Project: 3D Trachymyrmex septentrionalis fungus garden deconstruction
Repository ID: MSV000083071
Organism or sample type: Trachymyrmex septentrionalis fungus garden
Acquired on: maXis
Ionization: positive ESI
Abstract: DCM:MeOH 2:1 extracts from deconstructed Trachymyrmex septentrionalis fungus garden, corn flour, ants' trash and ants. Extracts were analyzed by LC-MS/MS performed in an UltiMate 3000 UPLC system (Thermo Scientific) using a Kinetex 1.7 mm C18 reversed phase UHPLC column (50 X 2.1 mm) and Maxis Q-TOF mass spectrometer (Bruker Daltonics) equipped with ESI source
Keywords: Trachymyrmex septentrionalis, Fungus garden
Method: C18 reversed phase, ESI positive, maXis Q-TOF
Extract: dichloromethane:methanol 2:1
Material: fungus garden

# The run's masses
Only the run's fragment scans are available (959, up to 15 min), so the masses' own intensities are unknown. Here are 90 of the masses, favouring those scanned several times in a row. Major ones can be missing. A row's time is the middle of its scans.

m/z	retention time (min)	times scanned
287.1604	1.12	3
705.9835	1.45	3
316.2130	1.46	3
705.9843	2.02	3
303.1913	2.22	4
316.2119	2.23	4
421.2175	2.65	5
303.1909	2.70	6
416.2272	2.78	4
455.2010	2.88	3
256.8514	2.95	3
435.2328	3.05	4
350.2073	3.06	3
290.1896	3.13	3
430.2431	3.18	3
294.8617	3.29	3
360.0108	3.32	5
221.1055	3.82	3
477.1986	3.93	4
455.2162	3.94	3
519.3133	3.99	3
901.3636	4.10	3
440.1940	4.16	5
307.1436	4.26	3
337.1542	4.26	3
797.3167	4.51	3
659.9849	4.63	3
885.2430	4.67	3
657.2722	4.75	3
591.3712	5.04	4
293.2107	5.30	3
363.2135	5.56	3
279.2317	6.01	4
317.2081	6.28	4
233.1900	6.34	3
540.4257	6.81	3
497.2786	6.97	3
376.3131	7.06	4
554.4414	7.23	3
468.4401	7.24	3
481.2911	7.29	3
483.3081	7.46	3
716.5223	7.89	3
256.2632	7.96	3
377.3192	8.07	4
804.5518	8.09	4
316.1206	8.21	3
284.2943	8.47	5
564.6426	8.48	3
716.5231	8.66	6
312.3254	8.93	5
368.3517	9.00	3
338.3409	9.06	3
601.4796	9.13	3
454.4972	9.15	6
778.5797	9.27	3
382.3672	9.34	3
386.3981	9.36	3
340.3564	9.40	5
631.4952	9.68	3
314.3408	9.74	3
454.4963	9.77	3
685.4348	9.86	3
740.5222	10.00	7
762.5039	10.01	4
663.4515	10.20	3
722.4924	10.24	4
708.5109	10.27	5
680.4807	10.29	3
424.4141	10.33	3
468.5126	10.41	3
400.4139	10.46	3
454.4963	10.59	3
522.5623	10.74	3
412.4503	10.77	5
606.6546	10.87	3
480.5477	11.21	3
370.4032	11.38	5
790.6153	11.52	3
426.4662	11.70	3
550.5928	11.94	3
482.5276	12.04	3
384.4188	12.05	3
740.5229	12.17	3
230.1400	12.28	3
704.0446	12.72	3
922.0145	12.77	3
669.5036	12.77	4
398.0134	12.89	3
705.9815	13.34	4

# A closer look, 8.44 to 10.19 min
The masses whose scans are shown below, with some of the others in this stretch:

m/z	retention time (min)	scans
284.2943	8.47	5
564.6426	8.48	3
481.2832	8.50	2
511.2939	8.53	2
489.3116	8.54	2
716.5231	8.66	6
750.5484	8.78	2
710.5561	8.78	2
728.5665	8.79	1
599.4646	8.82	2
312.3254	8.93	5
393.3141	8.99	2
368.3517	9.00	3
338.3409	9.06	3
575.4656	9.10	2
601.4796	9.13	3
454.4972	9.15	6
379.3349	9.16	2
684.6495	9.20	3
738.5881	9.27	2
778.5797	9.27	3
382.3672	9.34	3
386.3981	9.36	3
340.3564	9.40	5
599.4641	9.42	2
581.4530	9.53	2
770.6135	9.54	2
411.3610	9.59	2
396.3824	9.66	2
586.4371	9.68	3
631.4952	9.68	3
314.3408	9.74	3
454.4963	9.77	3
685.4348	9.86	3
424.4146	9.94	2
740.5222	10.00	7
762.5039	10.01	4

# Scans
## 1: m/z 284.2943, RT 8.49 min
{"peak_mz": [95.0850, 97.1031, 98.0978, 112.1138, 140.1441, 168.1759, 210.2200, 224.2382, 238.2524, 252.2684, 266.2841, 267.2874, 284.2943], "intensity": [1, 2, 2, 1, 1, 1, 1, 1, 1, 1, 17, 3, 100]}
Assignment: C18H38NO+; most likely C18H37NO as [M+H]+. No structure assigned.
Peak formulas, by exact mass:
  95.0850 C7H11+
  98.0978 C6H12N+
  140.1441 C9H18N+
  224.2382 C15H30N+ loss of C3H8O
  238.2524 C16H32N+ loss of C2H6O
  266.2841 C18H36N+ loss of H2O
  284.2943 C18H38NO+ (precursor)
Candidates for C18H37NO [M+H]+, with the chance of each:
  N-octadecylidenehydroxylamine, CCCCCCCCCCCCCCCCCC=NO (0.32)
  N-octadecan-2-ylidenehydroxylamine, CCCCCCCCCCCCCCCCC(C)=NO (0.13)
  not listed (0.55)

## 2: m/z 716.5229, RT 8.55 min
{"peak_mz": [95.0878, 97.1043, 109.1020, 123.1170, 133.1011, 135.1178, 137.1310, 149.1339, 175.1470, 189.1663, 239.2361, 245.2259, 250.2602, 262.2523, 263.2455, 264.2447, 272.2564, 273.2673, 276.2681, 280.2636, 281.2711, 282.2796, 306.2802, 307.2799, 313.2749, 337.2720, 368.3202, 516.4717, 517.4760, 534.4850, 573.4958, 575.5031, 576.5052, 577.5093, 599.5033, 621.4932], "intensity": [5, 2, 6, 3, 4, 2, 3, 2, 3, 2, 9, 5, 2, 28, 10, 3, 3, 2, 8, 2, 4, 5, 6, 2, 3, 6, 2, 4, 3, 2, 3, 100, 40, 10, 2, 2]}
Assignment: [M+H]+ of PE 34:2, C39H74NO8P (rule-based lipid annotation). Only the total of carbons and double bonds is known.
Peak formulas, by exact mass:
  109.1020 C8H13+
  245.2259 C18H29+
  262.2523 C18H32N+
  276.2681 C19H34N+
  282.2796 C18H36NO+
  306.2802 C20H36NO+
  575.5031 C37H67O4+

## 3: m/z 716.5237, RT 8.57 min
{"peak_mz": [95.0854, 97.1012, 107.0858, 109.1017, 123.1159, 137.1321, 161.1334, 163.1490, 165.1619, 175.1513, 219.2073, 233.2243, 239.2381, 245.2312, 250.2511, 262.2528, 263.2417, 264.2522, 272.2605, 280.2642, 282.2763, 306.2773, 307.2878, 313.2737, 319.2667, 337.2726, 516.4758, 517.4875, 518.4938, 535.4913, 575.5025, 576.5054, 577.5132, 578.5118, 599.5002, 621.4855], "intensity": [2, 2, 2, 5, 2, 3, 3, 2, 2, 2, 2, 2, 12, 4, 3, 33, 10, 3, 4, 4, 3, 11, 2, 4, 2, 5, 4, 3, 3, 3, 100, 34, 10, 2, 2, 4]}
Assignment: phosphatidylethanolamine; PE 34:2; C39H74NO8P; [M+H]+.
Peak formulas, by exact mass:
  109.1017 C8H13+
  239.2381 C16H31O+
  262.2528 C18H32N+
  272.2605 C16H34NO2+
  280.2642 C18H34NO+
  313.2737 C19H37O3+
  337.2726 C21H37O3+
  575.5025 C37H67O4+

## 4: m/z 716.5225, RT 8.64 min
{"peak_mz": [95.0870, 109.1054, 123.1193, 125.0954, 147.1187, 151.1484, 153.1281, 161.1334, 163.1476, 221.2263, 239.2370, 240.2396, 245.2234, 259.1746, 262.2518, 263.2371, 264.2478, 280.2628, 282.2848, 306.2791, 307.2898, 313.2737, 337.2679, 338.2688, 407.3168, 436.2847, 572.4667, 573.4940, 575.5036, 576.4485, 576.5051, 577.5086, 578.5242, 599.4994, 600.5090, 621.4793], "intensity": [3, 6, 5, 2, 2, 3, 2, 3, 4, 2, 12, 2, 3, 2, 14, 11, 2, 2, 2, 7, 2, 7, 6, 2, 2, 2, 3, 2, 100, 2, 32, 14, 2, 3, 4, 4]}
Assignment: Fragments are those of a phosphatidylethanolamine. Mass fits PE 34:2, C39H74NO8P, as [M+H]+.
Peak formulas, by exact mass:
  239.2370 C16H31O+
  263.2371 C18H31O+
  306.2791 C20H36NO+
  313.2737 C19H37O3+
  575.5036 C37H67O4+

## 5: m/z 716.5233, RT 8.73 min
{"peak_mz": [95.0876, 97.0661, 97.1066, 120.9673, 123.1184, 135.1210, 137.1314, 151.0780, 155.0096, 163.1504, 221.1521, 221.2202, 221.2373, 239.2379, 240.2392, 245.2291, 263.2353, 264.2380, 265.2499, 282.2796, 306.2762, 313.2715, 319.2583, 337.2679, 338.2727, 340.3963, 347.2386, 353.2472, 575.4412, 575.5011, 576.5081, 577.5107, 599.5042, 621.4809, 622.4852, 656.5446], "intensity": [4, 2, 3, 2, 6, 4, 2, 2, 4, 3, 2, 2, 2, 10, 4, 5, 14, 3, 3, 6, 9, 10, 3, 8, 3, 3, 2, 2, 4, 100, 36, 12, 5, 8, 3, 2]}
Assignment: Fragments are those of a phosphatidylethanolamine. Mass fits PE 34:2, C39H74NO8P, as [M+H]+.
Peak formulas, by exact mass:
  123.1184 C9H15+
  239.2379 C16H31O+
  282.2796 C18H36NO+

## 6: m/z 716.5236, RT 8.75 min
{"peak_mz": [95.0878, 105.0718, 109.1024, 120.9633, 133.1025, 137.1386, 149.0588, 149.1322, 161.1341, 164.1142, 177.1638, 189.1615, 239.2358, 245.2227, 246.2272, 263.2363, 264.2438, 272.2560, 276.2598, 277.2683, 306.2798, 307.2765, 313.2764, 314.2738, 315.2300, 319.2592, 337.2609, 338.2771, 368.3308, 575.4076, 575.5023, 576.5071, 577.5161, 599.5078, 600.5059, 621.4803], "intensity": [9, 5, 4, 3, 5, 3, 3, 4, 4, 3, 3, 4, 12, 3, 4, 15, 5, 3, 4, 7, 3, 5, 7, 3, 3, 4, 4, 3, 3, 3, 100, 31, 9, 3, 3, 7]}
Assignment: phosphatidylethanolamine; PE 34:2; C39H74NO8P; [M+H]+.
Peak formulas, by exact mass:
  109.1024 C8H13+
  133.1025 C10H13+
  161.1341 C12H17+
  263.2363 C18H31O+
  313.2764 C19H37O3+
  575.5023 C37H67O4+

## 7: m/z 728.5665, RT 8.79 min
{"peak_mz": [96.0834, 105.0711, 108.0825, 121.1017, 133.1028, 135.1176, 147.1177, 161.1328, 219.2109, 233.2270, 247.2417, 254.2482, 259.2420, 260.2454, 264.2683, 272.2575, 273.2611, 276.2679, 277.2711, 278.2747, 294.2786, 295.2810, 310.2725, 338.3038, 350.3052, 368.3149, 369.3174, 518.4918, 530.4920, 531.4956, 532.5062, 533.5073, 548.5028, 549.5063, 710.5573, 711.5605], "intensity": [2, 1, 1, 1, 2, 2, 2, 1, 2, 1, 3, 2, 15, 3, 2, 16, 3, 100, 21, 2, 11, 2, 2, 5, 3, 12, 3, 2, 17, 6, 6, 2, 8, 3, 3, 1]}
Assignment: [M+H]+ of HexCer 35:2;O3, C41H77NO9.
Peak formulas, by exact mass:
  259.2420 C19H31+
  272.2575 C16H34NO2+
  276.2679 C19H34N+
  294.2786 C19H36NO+
  368.3149 C22H42NO3+
  548.5028 C35H66NO3+

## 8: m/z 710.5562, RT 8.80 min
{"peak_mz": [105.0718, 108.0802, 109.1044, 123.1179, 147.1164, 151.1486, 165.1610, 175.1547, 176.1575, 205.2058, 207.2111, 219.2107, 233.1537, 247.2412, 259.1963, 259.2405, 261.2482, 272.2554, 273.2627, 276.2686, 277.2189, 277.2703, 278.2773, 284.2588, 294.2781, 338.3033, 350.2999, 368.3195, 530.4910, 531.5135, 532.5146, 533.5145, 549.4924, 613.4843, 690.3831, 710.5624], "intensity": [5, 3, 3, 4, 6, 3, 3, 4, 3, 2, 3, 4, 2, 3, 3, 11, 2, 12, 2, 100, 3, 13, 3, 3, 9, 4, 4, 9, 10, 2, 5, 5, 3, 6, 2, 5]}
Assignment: Appears at about the same time as scan 7, and together they fit one molecule, C41H77NO9, as [M+H]+ there and [M+H-H2O]+ here. That would make the ion C41H76NO8+.
Peak formulas, by exact mass:
  147.1164 C11H15+
  219.2107 C16H27+
  276.2686 C19H34N+
  368.3195 C22H42NO3+
  613.4843 C39H65O5+
  710.5624 C41H76NO8+ (precursor)

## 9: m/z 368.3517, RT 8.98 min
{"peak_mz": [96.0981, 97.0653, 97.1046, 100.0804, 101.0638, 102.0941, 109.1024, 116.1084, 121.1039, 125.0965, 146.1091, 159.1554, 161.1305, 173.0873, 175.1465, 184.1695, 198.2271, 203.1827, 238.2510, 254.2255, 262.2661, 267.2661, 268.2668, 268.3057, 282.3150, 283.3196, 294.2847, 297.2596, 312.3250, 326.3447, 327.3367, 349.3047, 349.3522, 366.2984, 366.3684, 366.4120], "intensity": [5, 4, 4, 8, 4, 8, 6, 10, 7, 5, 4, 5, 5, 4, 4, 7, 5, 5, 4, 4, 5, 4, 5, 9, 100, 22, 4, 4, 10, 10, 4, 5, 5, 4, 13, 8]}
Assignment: Ion formula C23H46NO2+; adduct and structure open.
Peak formulas, by exact mass:
  97.0653 C6H9O+
  109.1024 C8H13+
  116.1084 C6H14NO+
  125.0965 C8H13O+
  184.1695 C11H22NO+
  282.3150 C19H40N+ loss of C4H6O2
  326.3447 C21H44NO+ loss of C2H2O

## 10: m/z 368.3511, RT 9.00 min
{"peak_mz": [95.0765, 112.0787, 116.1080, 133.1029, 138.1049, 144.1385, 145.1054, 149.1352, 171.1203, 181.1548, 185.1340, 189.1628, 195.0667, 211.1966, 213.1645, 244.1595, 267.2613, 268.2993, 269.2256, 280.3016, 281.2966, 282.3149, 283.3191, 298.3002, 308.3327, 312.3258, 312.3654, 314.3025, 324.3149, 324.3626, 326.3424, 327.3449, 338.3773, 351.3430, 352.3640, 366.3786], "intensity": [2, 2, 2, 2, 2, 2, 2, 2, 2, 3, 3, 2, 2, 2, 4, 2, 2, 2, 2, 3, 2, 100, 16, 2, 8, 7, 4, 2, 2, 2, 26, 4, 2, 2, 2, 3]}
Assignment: Ion formula C23H46NO2+; adduct and structure open.
Peak formulas, by exact mass:
  282.3149 C19H40N+ loss of C4H6O2
  308.3327 C21H42N+ loss of C2H4O2
  312.3258 C20H42NO+ loss of C3H4O
  326.3424 C21H44NO+ loss of C2H2O

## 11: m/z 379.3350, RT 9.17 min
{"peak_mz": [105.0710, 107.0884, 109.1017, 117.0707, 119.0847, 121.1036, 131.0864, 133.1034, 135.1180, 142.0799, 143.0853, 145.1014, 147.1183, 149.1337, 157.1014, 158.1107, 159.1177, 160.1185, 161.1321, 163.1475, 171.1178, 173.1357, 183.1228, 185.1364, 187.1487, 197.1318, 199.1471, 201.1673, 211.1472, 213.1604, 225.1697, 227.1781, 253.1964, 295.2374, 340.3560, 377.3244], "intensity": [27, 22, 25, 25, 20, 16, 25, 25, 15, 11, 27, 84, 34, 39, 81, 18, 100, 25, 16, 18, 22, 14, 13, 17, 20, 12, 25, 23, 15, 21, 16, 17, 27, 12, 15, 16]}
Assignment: Ion formula C28H43+; adduct and structure open. Likely class: Steroids and steroid derivatives.
Peak formulas, by exact mass:
  105.0710 C8H9+
  109.1017 C8H13+
  117.0707 C9H9+
  131.0864 C10H11+
  135.1180 C10H15+
  143.0853 C11H11+
  145.1014 C11H13+
  147.1183 C11H15+
  149.1337 C11H17+
  157.1014 C12H13+
  159.1177 C12H15+
  161.1321 C12H17+
  171.1178 C13H15+
  187.1487 C14H19+
  253.1964 C19H25+

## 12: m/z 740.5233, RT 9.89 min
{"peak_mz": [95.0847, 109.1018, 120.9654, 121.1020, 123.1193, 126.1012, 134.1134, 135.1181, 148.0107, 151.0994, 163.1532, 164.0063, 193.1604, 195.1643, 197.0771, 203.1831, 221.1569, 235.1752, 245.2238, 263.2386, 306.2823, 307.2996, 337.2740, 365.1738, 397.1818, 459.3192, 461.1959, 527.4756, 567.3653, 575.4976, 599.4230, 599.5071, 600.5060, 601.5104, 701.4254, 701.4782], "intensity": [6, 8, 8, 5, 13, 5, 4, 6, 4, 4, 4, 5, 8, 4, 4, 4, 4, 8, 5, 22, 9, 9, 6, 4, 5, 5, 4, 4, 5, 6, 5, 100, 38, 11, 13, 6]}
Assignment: Level 3: PE 36:4 | C41H74NO8P | [M+H]+.
Peak formulas, by exact mass:
  109.1018 C8H13+
  121.1020 C9H13+
  135.1181 C10H15+
  193.1604 C13H21O+
  263.2386 C18H31O+
  306.2823 C20H36NO+
  307.2996 C21H39O+
  337.2740 C21H37O3+
  599.5071 C39H67O4+

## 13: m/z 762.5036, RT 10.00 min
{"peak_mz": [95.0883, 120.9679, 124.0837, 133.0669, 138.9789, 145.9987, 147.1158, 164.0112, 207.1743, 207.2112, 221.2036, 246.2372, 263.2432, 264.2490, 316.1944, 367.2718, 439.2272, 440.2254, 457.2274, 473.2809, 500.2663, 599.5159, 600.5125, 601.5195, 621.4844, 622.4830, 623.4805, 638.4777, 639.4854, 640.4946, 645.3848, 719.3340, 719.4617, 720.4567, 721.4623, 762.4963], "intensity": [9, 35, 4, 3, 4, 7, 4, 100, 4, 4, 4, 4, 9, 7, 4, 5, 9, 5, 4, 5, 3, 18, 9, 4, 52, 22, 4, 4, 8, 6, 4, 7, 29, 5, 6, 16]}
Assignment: Comes out with scan 12, and together they fit one molecule, C41H74NO8P, as [M+H]+ there and [M+Na]+ here. That would make the ion C41H74NNaO8P+.
Peak formulas, by exact mass:
  120.9679 C2H2O4P+
  138.9789 C2H4O5P+
  145.9987 C2H6NNaO3P+
  439.2272 C23H36O6P+
  473.2809 C26H43NaO4P+
  599.5159 C36H72O4P+
  621.4844 C39H66NaO4+
  719.4617 C39H69NaO8P+ loss of C2H5N
  720.4567 C38H68NNaO8P+ loss of C3H6

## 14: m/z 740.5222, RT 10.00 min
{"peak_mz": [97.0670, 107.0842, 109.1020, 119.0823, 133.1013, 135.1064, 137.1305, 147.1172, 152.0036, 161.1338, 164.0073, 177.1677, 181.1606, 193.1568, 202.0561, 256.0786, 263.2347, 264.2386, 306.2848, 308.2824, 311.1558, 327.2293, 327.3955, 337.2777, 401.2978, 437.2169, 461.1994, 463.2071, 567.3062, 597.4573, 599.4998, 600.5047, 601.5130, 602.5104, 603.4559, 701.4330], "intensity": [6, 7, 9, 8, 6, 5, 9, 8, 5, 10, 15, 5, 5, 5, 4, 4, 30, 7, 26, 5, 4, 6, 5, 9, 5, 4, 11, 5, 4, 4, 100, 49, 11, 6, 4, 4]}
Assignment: Lipid: PE 36:4 (C41H74NO8P, [M+H]+). Sum composition; the individual chains are not resolved.
Peak formulas, by exact mass:
  109.1020 C8H13+
  133.1013 C10H13+
  147.1172 C11H15+
  161.1338 C12H17+
  181.1606 C12H21O+
  327.2293 C15H36O5P+
  597.4573 C38H61O5+
  603.4559 C37H64O4P+

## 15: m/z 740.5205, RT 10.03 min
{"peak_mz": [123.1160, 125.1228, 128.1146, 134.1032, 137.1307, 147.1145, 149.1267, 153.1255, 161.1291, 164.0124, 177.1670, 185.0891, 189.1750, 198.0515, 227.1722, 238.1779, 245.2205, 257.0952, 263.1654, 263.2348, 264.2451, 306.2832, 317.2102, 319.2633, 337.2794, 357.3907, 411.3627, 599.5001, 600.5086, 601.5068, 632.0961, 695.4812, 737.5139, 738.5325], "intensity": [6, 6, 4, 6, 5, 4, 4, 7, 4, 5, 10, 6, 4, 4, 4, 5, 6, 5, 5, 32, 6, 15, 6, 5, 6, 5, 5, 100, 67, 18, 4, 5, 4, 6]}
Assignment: Lipid: PE 36:4 (C41H74NO8P, [M+H]+). Sum composition; the individual chains are not resolved.
Peak formulas, by exact mass:
  164.0124 C4H7NO4P+
  257.0952 C12H18O4P+
  263.1654 C16H23O3+
  317.2102 C20H29O3+
  319.2633 C21H35O2+
  411.3627 C29H47O+

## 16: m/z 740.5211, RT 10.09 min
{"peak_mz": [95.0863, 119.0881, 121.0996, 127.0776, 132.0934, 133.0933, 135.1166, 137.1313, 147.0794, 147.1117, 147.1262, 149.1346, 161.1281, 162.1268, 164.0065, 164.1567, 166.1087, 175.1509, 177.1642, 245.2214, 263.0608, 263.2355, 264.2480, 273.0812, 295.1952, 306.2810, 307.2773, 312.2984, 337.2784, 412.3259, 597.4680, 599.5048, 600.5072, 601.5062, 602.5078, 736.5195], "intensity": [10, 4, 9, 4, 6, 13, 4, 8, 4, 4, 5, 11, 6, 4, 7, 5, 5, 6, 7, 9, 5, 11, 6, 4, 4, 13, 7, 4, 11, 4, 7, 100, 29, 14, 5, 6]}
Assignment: PE 36:4, C41H74NO8P, [M+H]+; phosphatidylethanolamine by its class-specific fragments.
Peak formulas, by exact mass:
  95.0863 C7H11+
  135.1166 C10H15+
  166.1087 C6H16NO4+
  177.1642 C13H21+
  306.2810 C20H36NO+
  337.2784 C24H35N+•
  597.4680 C35H66O5P+
  599.5048 C39H67O4+

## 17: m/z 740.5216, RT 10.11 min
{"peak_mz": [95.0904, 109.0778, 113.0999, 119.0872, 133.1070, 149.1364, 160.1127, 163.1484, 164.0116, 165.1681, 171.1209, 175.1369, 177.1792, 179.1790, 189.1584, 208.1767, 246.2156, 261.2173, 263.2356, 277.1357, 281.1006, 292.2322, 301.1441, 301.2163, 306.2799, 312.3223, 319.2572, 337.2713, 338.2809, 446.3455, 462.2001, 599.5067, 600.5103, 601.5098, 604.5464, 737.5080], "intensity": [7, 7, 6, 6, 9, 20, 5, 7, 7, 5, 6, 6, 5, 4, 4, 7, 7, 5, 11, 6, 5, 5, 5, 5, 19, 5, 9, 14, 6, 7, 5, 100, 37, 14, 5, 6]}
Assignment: phosphatidylethanolamine; PE 36:4; C41H74NO8P; [M+H]+.
Peak formulas, by exact mass:
  160.1127 C11H14N+
  163.1484 C12H19+
  164.0116 C4H7NO4P+
  179.1790 C13H23+
  301.2163 C20H29O2+
  306.2799 C20H36NO+
  338.2809 C17H41NO3P+
  599.5067 C39H67O4+

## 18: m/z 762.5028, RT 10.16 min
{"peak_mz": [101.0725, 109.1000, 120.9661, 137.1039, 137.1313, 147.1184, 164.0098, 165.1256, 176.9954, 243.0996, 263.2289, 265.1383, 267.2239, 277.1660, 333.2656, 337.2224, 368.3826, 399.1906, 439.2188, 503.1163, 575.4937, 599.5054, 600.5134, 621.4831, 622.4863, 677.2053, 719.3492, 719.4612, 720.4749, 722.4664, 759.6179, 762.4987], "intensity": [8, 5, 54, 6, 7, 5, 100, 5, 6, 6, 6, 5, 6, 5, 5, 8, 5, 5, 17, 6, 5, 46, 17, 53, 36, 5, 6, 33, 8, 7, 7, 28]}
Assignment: This mass peaks at the same time as that of scan 12, and together they fit one molecule, C41H74NO8P, as [M+H]+ there and [M+Na]+ here. So this ion is probably C41H74NNaO8P+.
Peak formulas, by exact mass:
  147.1184 C11H15+
  164.0098 C2H8NNaO4P+
  165.1256 C9H18NaO+
  333.2656 C18H37O5+
  719.4612 C39H69NaO8P+ loss of C2H5N
  762.4987 C41H74NNaO8P+ (precursor)

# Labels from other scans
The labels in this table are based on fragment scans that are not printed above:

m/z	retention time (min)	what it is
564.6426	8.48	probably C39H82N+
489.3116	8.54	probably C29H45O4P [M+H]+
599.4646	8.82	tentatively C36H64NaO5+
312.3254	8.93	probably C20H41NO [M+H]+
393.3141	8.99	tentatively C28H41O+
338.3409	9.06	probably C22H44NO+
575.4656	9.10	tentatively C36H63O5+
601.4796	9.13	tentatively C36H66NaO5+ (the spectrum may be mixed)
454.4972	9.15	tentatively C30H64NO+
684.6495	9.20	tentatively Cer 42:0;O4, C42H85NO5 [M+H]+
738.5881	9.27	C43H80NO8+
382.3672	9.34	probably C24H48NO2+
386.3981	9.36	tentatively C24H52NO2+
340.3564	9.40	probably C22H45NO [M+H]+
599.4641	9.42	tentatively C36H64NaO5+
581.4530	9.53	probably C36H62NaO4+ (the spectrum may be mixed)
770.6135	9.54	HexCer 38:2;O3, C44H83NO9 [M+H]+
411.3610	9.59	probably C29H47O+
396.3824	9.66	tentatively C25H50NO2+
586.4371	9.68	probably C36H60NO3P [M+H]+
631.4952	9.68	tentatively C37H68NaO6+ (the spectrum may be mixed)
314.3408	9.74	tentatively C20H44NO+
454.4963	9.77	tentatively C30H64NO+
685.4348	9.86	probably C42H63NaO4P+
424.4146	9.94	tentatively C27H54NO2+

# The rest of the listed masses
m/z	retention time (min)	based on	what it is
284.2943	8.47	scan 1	probably C18H37NO [M+H]+
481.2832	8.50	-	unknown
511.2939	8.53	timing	probably [M+Na]+ of the molecule that gives 489.3116 (C29H45O4P)
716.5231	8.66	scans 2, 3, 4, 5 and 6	PE 34:2, C39H74NO8P [M+H]+
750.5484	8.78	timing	probably [M+Na]+ of the molecule that gives 728.5665 (HexCer 35:2;O3)
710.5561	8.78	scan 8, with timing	probably [M+H-H2O]+ of the molecule that gives 728.5665 (HexCer 35:2;O3)
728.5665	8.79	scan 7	HexCer 35:2;O3, C41H77NO9 [M+H]+
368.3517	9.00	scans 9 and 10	C23H46NO2+
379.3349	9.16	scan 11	C28H43+
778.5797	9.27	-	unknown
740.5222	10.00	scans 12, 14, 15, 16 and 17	PE 36:4, C41H74NO8P [M+H]+
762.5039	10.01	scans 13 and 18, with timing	probably [M+Na]+ of the molecule that gives 740.5222 (PE 36:4)

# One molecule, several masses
- At 8.54 min, 2 masses probably come from one molecule, C29H45O4P: 489.3116 [M+H]+ and 511.2939 [M+Na]+.
- At 8.79 min, 3 masses probably come from one molecule, HexCer 35:2;O3 (C41H77NO9): 728.5665 [M+H]+, 750.5484 [M+Na]+ and 710.5561 [M+H-H2O]+.
- At 10.00 min, 2 masses probably come from one molecule, PE 36:4 (C41H74NO8P): 740.5222 [M+H]+ and 762.5039 [M+Na]+.